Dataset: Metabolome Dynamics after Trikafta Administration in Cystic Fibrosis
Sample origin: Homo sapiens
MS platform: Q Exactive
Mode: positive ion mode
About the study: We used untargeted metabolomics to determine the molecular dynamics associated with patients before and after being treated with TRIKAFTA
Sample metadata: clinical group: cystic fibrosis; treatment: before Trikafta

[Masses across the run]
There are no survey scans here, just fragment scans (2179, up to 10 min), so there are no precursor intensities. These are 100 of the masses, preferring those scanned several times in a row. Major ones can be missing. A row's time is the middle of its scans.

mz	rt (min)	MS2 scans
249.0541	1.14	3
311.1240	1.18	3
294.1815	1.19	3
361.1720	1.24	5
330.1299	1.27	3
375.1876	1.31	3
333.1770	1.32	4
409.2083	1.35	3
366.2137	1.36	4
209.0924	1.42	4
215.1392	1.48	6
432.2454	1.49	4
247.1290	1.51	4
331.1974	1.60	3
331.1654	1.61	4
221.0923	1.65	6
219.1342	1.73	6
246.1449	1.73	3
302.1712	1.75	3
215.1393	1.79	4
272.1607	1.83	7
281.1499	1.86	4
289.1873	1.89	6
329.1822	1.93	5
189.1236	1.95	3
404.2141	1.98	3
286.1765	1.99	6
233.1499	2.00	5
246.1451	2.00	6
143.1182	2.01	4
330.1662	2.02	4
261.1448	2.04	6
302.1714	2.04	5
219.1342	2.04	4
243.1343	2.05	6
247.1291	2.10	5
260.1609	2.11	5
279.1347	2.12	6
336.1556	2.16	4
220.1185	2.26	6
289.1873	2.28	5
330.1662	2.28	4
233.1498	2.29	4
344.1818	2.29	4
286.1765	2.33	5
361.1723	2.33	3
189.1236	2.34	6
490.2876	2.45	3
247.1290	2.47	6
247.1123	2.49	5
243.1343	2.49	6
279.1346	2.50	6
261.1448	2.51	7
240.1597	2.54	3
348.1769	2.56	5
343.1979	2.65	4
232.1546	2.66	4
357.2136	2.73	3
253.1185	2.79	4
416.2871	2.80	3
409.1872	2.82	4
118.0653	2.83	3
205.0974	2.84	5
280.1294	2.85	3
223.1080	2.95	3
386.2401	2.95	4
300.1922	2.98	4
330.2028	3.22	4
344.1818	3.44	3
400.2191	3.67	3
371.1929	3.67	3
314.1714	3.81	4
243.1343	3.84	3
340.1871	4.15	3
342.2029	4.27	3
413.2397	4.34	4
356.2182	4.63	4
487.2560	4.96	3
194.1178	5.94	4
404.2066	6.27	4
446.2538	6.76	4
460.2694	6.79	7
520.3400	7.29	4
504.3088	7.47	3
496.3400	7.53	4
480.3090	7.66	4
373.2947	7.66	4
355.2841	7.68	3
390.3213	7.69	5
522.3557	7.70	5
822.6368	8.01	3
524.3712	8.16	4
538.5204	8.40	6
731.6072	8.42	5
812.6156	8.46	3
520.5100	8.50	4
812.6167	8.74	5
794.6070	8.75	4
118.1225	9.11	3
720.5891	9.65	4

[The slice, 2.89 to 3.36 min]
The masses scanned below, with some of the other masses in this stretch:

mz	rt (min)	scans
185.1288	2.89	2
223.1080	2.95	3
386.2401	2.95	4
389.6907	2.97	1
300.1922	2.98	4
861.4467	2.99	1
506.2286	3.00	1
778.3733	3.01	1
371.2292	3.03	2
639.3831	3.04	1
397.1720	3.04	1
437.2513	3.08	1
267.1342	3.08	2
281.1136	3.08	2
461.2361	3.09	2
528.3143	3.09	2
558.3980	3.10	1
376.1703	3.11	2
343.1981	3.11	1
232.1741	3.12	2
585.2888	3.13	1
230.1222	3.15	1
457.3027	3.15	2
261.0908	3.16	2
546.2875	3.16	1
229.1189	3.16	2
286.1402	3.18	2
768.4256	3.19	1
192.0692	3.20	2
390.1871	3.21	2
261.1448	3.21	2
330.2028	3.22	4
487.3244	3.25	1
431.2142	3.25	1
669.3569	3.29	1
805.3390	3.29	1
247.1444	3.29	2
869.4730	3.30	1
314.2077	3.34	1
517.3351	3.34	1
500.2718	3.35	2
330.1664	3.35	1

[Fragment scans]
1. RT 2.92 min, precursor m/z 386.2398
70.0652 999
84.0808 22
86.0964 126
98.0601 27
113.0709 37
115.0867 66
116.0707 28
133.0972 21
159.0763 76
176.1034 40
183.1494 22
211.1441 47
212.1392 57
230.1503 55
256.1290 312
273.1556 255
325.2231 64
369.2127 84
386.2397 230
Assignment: Likely formula C17H31N5O5 ([M+H]+, ion C17H32N5O5+). (p = 1.00). Likely class: Polypeptides.
Ranked candidates for C17H31N5O5 [M+H]+:
CCC(C)C(N)C(=O)N1CCCC1C(=O)NC(CCCNC(N)=O)C(=O)O (in silico), p=22%
something else, p=78%
Peak assignments:
386.2397 = C17H32N5O5+ precursor
369.2127 = C17H29N4O5+ (loss of NH3)
325.2231 = C16H29N4O3+ (loss of CH3NO2)
273.1556 = C11H21N4O4+
256.1290 = C11H18N3O4+
230.1503 = C10H20N3O3+
212.1392 = C10H18N3O2+
211.1441 = C11H19N2O2+
176.1034 = C6H14N3O3+
159.0763 = C6H11N2O3+
115.0867 = C5H11N2O+
86.0964 = C5H12N+
70.0652 = C4H8N+

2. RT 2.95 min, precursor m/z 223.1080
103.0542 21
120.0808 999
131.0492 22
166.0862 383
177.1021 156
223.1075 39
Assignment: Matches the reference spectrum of Glycyl-L-phenylalanine. Formula C11H14N2O3, ion [M+H]+, structure NCC(=O)NC(Cc1ccccc1)C(=O)O. Stereochemistry is not determined. (Organic acids and derivatives / Carboxylic acids and derivatives).
Peak assignments:
223.1075 = C11H15N2O3+ precursor
177.1021 = C10H13N2O+ (loss of CH2O2)
166.0862 = C9H12NO2+ (*NC(Cc1ccccc1)C(=O)O)
131.0492 = C9H7O+ (loss of C2H8N2O2)
120.0808 = C8H10N+ phenylalanine immonium
103.0542 = C8H7+

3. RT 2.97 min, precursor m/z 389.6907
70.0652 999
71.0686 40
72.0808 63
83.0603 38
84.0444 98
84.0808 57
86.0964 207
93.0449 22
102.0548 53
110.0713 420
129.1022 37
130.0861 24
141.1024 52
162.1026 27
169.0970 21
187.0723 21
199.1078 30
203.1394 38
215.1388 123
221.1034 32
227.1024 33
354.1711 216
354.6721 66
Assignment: By mass alone: 141.1024 C7H13N2O+, 110.0713 C5H8N3+, 102.0548 C4H8NO2+, 86.0964 C5H12N+, 84.0808 C5H10N+, 84.0444 C4H6NO+, 72.0808 C4H10N+, 70.0652 C4H8N+. Often a marker: 110.0713 (histidine immonium), 86.0964 (leucine or isoleucine immonium), 70.0652 (proline immonium); isomers are possible.

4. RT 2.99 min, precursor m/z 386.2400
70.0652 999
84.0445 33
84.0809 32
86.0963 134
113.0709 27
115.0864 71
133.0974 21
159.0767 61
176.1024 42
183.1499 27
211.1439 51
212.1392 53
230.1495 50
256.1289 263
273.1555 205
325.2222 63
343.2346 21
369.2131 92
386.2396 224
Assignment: Likely formula C17H31N5O5 ([M+H]+, ion C17H32N5O5+). (p = 1.00). Likely class: Polypeptides.
Ranked candidates for C17H31N5O5 [M+H]+:
CCC(C)C(N)C(=O)N1CCCC1C(=O)NC(CCCNC(N)=O)C(=O)O (in silico), p=22%
something else, p=78%
Peak assignments:
386.2396 = C17H32N5O5+ precursor
369.2131 = C17H29N4O5+ (loss of NH3)
325.2222 = C16H29N4O3+ (loss of CH3NO2)
273.1555 = C11H21N4O4+
256.1289 = C11H18N3O4+
230.1495 = C10H20N3O3+
212.1392 = C10H18N3O2+
211.1439 = C11H19N2O2+
176.1024 = C6H14N3O3+
159.0767 = C6H11N2O3+
115.0864 = C5H11N2O+
86.0963 = C5H12N+
70.0652 = C4H8N+

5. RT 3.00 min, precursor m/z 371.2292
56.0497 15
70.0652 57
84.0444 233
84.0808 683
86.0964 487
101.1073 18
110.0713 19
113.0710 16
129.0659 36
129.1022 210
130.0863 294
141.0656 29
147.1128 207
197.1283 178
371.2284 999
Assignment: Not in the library, but it fragments like PyroGlu-Pro-Lys (NCCCCC(NC(=O)C1CCCN1C(=O)C1CCC(=O)N1)C(=O)O) offset by +16.0313 = +CH4. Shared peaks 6, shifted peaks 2. So [M+H]+ of C17H30N4O5. Treat the relationship as a lead only.
Peak assignments:
371.2284 = C17H31N4O5+ precursor
197.1283 = C10H17N2O2+
147.1128 = C6H15N2O2+
130.0863 = C6H12NO2+
129.1022 = C6H13N2O+
101.1073 = C5H13N2+
86.0964 = C5H12N+
84.0808 = C5H10N+
84.0444 = C4H6NO+
70.0652 = C4H8N+

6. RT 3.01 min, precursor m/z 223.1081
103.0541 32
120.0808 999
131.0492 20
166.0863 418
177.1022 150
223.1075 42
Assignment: C11H14N2O3, seen as [M+H]+. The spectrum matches Glycyl-L-phenylalanine, NCC(=O)NC(Cc1ccccc1)C(=O)O (MSI level 2). Stereochemistry is not determined. Compound class: Organic acids and derivatives > Carboxylic acids and derivatives.
Peak assignments:
223.1075 = C11H15N2O3+ precursor
177.1022 = C10H13N2O+ (loss of CH2O2)
166.0863 = C9H12NO2+ (*NC(Cc1ccccc1)C(=O)O)
131.0492 = C9H7O+ (loss of C2H8N2O2)
120.0808 = C8H10N+ phenylalanine immonium
103.0541 = C8H7+

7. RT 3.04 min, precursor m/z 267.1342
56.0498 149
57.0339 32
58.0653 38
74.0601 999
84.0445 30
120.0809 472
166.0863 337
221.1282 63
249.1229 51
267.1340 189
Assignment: Level 2: H-Thr-Phe-OH | C13H18N2O4 | [M+H]+ | CC(O)C(N)C(=O)NC(Cc1ccccc1)C(=O)O. Belongs to Carboxylic acids and derivatives.
Peak assignments:
267.1340 = C13H19N2O4+ precursor
249.1229 = C13H17N2O3+ (loss of H2O)
221.1282 = C12H17N2O2+ (loss of CH2O2)
166.0863 = C9H12NO2+ (*NC(Cc1ccccc1)C(=O)O)
120.0809 = C8H10N+ phenylalanine immonium
84.0445 = C4H6NO+
74.0601 = C3H8NO+
58.0653 = C3H8N+
57.0339 = C3H5O+
56.0498 = C3H6N+

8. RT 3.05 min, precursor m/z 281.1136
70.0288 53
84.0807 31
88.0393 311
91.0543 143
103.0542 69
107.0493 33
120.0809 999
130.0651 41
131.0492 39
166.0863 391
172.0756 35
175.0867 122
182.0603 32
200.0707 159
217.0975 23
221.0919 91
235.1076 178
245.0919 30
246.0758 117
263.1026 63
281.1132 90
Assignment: C13H16N2O5, seen as [M+H]+. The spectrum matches Asp-Phe, NC(CC(=O)O)C(=O)NC(Cc1ccccc1)C(=O)O (MSI level 2). Compound class: Carboxylic acids and derivatives.
Peak assignments:
281.1132 = C13H17N2O5+ precursor
263.1026 = C13H15N2O4+ (loss of H2O)
246.0758 = C13H12NO4+ (loss of H2O + NH3)
245.0919 = C13H13N2O3+ (loss of 2 H2O)
235.1076 = C12H15N2O3+ (loss of CH2O2)
221.0919 = C11H13N2O3+ (*C(N)C(=O)NC(Cc1ccccc1)C(=O)O)
217.0975 = C12H13N2O2+ (loss of CH2O2 + H2O)
200.0707 = C12H10NO2+
182.0603 = C12H8NO+
175.0867 = C10H11N2O+
172.0756 = C11H10NO+
166.0863 = C9H12NO2+ (*NC(Cc1ccccc1)C(=O)O)
131.0492 = C9H7O+
130.0651 = C9H8N+
120.0809 = C8H10N+ phenylalanine immonium
107.0493 = C7H7O+
103.0542 = C8H7+
91.0543 = C7H7+ benzyl/tropylium
88.0393 = C3H6NO2+
70.0288 = C3H4NO+

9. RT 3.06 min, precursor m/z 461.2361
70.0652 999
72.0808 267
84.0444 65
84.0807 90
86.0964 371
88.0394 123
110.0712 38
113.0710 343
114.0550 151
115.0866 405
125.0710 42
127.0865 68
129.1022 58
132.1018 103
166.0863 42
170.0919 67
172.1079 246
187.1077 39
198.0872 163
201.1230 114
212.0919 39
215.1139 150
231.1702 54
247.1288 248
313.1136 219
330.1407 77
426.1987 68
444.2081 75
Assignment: Likely formula C18H32N6O8 ([M+H]+, ion C18H33N6O8+). (p = 1.00). Likely class: Carboxylic acids and derivatives.
Peak assignments:
444.2081 = C18H30N5O8+ (loss of NH3)
426.1987 = C18H28N5O7+ (loss of H2O + NH3)
330.1407 = C12H20N5O6+
313.1136 = C12H17N4O6+
247.1288 = C10H19N2O5+
231.1702 = C11H23N2O3+
215.1139 = C8H15N4O3+
201.1230 = C9H17N2O3+
198.0872 = C8H12N3O3+
172.1079 = C7H14N3O2+
170.0919 = C7H12N3O2+
166.0863 = C9H12NO2+
132.1018 = C6H14NO2+
129.1022 = C6H13N2O+
127.0865 = C6H11N2O+
125.0710 = C6H9N2O+
115.0866 = C5H11N2O+
114.0550 = C5H8NO2+
113.0710 = C5H9N2O+
88.0394 = C3H6NO2+
86.0964 = C5H12N+
84.0807 = C5H10N+
84.0444 = C4H6NO+
72.0808 = C4H10N+
70.0652 = C4H8N+

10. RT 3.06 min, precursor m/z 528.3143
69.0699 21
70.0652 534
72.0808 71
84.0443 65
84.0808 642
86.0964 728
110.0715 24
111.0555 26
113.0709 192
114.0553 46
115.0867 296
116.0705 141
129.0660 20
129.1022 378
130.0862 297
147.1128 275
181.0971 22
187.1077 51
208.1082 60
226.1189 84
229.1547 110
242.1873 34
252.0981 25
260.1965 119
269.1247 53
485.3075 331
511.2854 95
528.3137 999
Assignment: Likely formula C23H41N7O7 ([M+H]+, ion C23H42N7O7+). (p = 0.92). Likely class: Polypeptides.
Peak assignments:
528.3137 = C23H42N7O7+ precursor
511.2854 = C23H39N6O7+ (loss of NH3)
485.3075 = C22H41N6O6+ (loss of HNCO)
269.1247 = C11H17N4O4+
260.1965 = C12H26N3O3+
229.1547 = C11H21N2O3+
226.1189 = C10H16N3O3+
208.1082 = C10H14N3O2+
187.1077 = C8H15N2O3+
147.1128 = C6H15N2O2+
130.0862 = C6H12NO2+
129.1022 = C6H13N2O+
116.0705 = C5H10NO2+
115.0867 = C5H11N2O+
114.0553 = C5H8NO2+
113.0709 = C5H9N2O+
86.0964 = C5H12N+
84.0808 = C5H10N+
84.0443 = C4H6NO+
72.0808 = C4H10N+
70.0652 = C4H8N+

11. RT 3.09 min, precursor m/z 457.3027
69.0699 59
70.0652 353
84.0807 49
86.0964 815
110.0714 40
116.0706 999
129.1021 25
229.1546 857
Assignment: Ion formula C22H41N4O6+; adduct and structure open. (p = 0.99). Likely class: Carboxylic acids and derivatives.
Peak assignments:
229.1546 = C11H21N2O3+
116.0706 = C5H10NO2+
110.0714 = C5H8N3+
86.0964 = C5H12N+
84.0807 = C5H10N+
70.0652 = C4H8N+
69.0699 = C5H9+

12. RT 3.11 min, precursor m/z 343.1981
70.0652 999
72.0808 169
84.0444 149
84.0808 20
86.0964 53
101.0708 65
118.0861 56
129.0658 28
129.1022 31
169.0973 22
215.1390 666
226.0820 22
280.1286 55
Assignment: Likely formula C15H26N4O5 ([M+H]+, ion C15H27N4O5+). (p = 0.98).
Peak assignments:
280.1286 = C13H18N3O4+
215.1390 = C10H19N2O3+
118.0861 = C5H12NO2+
101.0708 = C4H9N2O+
86.0964 = C5H12N+
84.0444 = C4H6NO+
72.0808 = C4H10N+
70.0652 = C4H8N+

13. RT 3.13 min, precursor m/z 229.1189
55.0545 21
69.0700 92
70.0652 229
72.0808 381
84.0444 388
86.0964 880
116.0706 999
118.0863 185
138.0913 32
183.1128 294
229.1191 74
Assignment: Ion formula C10H17N2O4+; adduct and structure open. (p = 1.00). Likely class: Carboxylic acids and derivatives. May be an in-source fragment.
Peak assignments:
229.1191 = C10H17N2O4+ precursor
183.1128 = C9H15N2O2+ (loss of CH2O2)
118.0863 = C5H12NO2+
116.0706 = C5H10NO2+
86.0964 = C5H12N+
84.0444 = C4H6NO+
72.0808 = C4H10N+
70.0652 = C4H8N+
69.0700 = C5H9+

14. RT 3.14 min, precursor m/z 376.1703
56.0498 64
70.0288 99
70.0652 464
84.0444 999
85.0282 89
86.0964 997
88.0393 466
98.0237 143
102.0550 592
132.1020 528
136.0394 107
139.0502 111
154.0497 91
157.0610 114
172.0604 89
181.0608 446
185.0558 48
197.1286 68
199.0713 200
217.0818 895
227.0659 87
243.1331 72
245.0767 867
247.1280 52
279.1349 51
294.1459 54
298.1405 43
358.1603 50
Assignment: Likely formula C15H25N3O8 ([M+H]+, ion C15H26N3O8+). (p = 0.99). Likely class: Polypeptides.
Ranked candidates for C15H25N3O8 [M+H]+:
Asp-Glu-Leu, CC(C)CC(NC(=O)C(CCC(=O)O)NC(=O)C(N)CC(=O)O)C(=O)O, p=10%
Asp-Glu-Ile, CCC(C)C(NC(=O)C(CCC(=O)O)NC(=O)C(N)CC(=O)O)C(=O)O, p=7%
Glu-Asp-Ile, CCC(C)C(NC(=O)C(CC(=O)O)NC(=O)C(N)CCC(=O)O)C(=O)O, p=4%
something else, p=79%
Peak assignments:
358.1603 = C15H24N3O7+ (loss of H2O)
298.1405 = C13H20N3O5+ (loss of C2H6O3)
294.1459 = C14H20N3O4+
279.1349 = C14H19N2O4+
247.1280 = C10H19N2O5+
245.0767 = C9H13N2O6+
243.1331 = C11H19N2O4+
227.0659 = C9H11N2O5+
217.0818 = C8H13N2O5+
199.0713 = C8H11N2O4+
197.1286 = C10H17N2O2+
185.0558 = C7H9N2O4+
181.0608 = C8H9N2O3+
172.0604 = C7H10NO4+
157.0610 = C6H9N2O3+
154.0497 = C7H8NO3+
139.0502 = C6H7N2O2+
136.0394 = C7H6NO2+
132.1020 = C6H14NO2+
102.0550 = C4H8NO2+
98.0237 = C4H4NO2+
88.0393 = C3H6NO2+
86.0964 = C5H12N+
85.0282 = C4H5O2+
84.0444 = C4H6NO+
70.0652 = C4H8N+
70.0288 = C3H4NO+
56.0498 = C3H6N+

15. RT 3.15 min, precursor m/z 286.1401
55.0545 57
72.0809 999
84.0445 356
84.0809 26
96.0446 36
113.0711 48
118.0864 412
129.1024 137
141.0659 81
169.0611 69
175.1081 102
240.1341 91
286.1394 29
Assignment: Likely formula C12H19N3O5 ([M+H]+, ion C12H20N3O5+). (p = 0.92). Likely class: Carboxylic acids and derivatives.
Ranked candidates:
CC(C)C(NC(=O)CNC(=O)C1CCC(=O)N1)C(=O)O as [M+H]+ (in silico), p=19%
Glu-Gly-Val, CC(C)C(NC(=O)CNC(=O)C(N)CCC(=O)O)C(=O)O as [M+H-H2O]+, p=5%
something else, p=76%
Peak assignments:
286.1394 = C12H20N3O5+ precursor
240.1341 = C11H18N3O3+ (loss of CH2O2)
175.1081 = C7H15N2O3+
169.0611 = C7H9N2O3+
141.0659 = C6H9N2O2+
129.1024 = C6H13N2O+
118.0864 = C5H12NO2+
113.0711 = C5H9N2O+
84.0445 = C4H6NO+
72.0809 = C4H10N+
55.0545 = C4H7+

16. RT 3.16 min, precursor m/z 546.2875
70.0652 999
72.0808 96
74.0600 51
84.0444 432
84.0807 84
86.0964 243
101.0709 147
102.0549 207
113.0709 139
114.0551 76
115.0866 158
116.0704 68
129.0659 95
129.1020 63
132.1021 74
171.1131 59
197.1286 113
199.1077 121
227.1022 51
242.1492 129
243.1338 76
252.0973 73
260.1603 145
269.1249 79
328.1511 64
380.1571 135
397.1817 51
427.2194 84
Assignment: By mass alone: 171.1131 C8H15N2O2+, 132.1021 C6H14NO2+, 129.0659 C5H9N2O2+, 116.0704 C5H10NO2+, 115.0866 C5H11N2O+, 114.0551 C5H8NO2+, 113.0709 C5H9N2O+, 102.0549 C4H8NO2+, 101.0709 C4H9N2O+, 86.0964 C5H12N+, 84.0807 C5H10N+, 84.0444 C4H6NO+, 74.0600 C3H8NO+, 72.0808 C4H10N+, 70.0652 C4H8N+. Often a marker: 86.0964 (leucine or isoleucine immonium), 84.0444 (glutamate or glutamine fragment), 70.0652 (proline immonium); isomers are possible.

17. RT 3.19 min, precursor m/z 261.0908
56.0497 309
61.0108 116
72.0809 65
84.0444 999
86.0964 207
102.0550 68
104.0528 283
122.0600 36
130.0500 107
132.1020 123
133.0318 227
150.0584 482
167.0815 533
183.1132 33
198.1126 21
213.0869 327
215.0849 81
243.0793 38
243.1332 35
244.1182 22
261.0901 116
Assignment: Tentative: PyroGlu-Met (C10H16N2O4S, [M+H]+), CSCCC(NC(=O)C1CCC(=O)N1)C(=O)O, or a close isomer. Class: Carboxylic acids and derivatives.
Peak assignments:
261.0901 = C10H17N2O4S+ precursor
243.0793 = C10H15N2O3S+ (loss of H2O)
215.0849 = C9H15N2O2S+ (loss of CH2O2)
213.0869 = C9H13N2O4+ (loss of CH4S)
198.1126 = C10H16NO3+ (loss of HNOS)
167.0815 = C8H11N2O2+ (loss of C2H6O2S)
150.0584 = C5H12NO2S+
133.0318 = C5H9O2S+
132.1020 = C6H14NO2+
130.0500 = C5H8NO3+
122.0600 = C7H8NO+
104.0528 = C4H10NS+
102.0550 = C4H8NO2+
86.0964 = C5H12N+
84.0444 = C4H6NO+

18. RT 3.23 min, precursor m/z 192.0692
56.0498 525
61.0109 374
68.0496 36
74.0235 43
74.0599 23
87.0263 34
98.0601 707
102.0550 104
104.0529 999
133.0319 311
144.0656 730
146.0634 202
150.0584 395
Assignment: N-acetyl-dl-methionine, C7H13NO3S, [M+H]+, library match (level 2). SMILES CSCCC(NC(C)=O)C(=O)O The spectrum does not separate it from CCCC(=O)NC(CS)C(=O)O. Compound class: Carboxylic acids and derivatives.
Peak assignments:
150.0584 = C5H12NO2S+ (loss of C2H2O)
146.0634 = C6H12NOS+ (loss of CH2O2)
144.0656 = C6H10NO3+ (loss of CH4S)
133.0319 = C5H9O2S+ (loss of C2H5NO)
104.0529 = C4H10NS+ (loss of C3H4O3)
102.0550 = C4H8NO2+ (loss of C3H6OS)
98.0601 = C5H8NO+ (loss of C2H6O2S)
87.0263 = C4H7S+
74.0599 = C3H8NO+
74.0235 = C2H4NO2+
68.0496 = C4H6N+
61.0109 = C2H5S+
56.0498 = C3H6N+

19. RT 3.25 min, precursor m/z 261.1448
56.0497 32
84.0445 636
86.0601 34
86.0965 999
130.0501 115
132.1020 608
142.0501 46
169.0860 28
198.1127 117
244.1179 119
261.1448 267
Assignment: [M+H]+, C11H20N2O5, NC(CCC(=O)NC(CC(C)C)C(=O)O)C(=O)O, gamma-Glutamylleucine [level 2] Isomers are not excluded. Class: Organic acids and derivatives > Carboxylic acids and derivatives.
Peak assignments:
261.1448 = C11H21N2O5+ precursor
244.1179 = C11H18NO5+ (loss of NH3)
198.1127 = C10H16NO3+ (loss of CH5NO2)
169.0860 = C9H13O3+ (loss of C2H8N2O2)
142.0501 = C6H8NO3+
132.1020 = C6H14NO2+
130.0501 = C5H8NO3+
86.0965 = C5H12N+
86.0601 = C4H8NO+
84.0445 = C4H6NO+
56.0497 = C3H6N+

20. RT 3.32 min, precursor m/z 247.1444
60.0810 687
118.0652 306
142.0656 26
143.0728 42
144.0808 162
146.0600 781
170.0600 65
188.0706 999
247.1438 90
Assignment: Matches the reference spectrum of Hypaphorine. Formula C14H18N2O2, ion [M+H]+, structure C[N+](C)(C)C(Cc1c[nH]c2ccccc12)C(=O)[O-]. Class: Carboxylic acids and derivatives.
Peak assignments:
247.1438 = C14H19N2O2+ precursor
188.0706 = C11H10NO2+ (loss of C3H9N)
170.0600 = C11H8NO+
146.0600 = C9H8NO+
144.0808 = C10H10N+
142.0656 = C10H8N+
118.0652 = C8H8N+ (*c1c[nH]c2ccccc12)
60.0810 = C3H10N+ protonated trimethylamine

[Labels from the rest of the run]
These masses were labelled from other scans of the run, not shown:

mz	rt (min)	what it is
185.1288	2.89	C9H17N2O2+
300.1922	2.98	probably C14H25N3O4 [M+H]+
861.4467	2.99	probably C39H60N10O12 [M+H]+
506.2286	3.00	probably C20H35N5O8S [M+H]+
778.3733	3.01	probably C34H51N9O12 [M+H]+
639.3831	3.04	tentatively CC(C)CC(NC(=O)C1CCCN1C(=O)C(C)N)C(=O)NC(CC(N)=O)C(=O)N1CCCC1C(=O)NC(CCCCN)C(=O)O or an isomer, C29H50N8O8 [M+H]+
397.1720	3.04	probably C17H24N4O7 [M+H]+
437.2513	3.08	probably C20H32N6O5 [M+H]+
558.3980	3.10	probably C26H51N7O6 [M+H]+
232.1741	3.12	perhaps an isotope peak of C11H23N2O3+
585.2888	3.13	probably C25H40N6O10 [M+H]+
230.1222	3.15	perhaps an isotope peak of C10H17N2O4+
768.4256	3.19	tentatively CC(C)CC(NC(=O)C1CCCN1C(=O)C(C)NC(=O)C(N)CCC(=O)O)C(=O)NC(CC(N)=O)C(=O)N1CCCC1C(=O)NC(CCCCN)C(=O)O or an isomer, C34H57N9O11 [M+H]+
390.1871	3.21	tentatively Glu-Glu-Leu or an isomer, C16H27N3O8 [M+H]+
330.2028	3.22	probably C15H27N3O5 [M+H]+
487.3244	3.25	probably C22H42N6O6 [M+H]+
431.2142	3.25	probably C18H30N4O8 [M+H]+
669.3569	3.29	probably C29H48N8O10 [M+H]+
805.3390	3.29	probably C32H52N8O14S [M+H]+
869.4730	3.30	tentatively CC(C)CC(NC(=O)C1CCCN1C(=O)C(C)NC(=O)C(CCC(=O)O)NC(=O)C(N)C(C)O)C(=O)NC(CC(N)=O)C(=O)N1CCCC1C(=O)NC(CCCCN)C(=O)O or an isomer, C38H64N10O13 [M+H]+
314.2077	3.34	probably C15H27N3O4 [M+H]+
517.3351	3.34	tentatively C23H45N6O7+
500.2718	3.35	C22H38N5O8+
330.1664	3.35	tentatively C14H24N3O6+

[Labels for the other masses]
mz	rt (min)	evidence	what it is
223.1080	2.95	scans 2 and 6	putatively Glycyl-L-phenylalanine, C11H14N2O3 [M+H]+
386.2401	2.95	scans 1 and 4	probably C17H31N5O5 [M+H]+
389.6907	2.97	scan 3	unknown
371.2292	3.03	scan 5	probably C17H30N4O5 [M+H]+
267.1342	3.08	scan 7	putatively H-Thr-Phe-OH, C13H18N2O4 [M+H]+
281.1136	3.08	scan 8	putatively Asp-Phe, C13H16N2O5 [M+H]+
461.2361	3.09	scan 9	probably C18H32N6O8 [M+H]+
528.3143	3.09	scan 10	probably C23H41N7O7 [M+H]+
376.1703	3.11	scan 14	probably C15H25N3O8 [M+H]+
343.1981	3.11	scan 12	probably C15H26N4O5 [M+H]+
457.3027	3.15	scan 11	C22H41N4O6+
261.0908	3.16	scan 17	tentatively PyroGlu-Met or an isomer, C10H16N2O4S [M+H]+
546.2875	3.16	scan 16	unknown
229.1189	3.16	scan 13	C10H17N2O4+
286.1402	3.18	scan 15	probably C12H19N3O5 [M+H]+
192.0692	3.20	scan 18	putatively N-acetyl-dl-methionine or an isomer, C7H13NO3S [M+H]+
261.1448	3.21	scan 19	putatively gamma-Glutamylleucine or an isomer, C11H20N2O5 [M+H]+
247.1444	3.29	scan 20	putatively Hypaphorine, C14H18N2O2 [M+H]+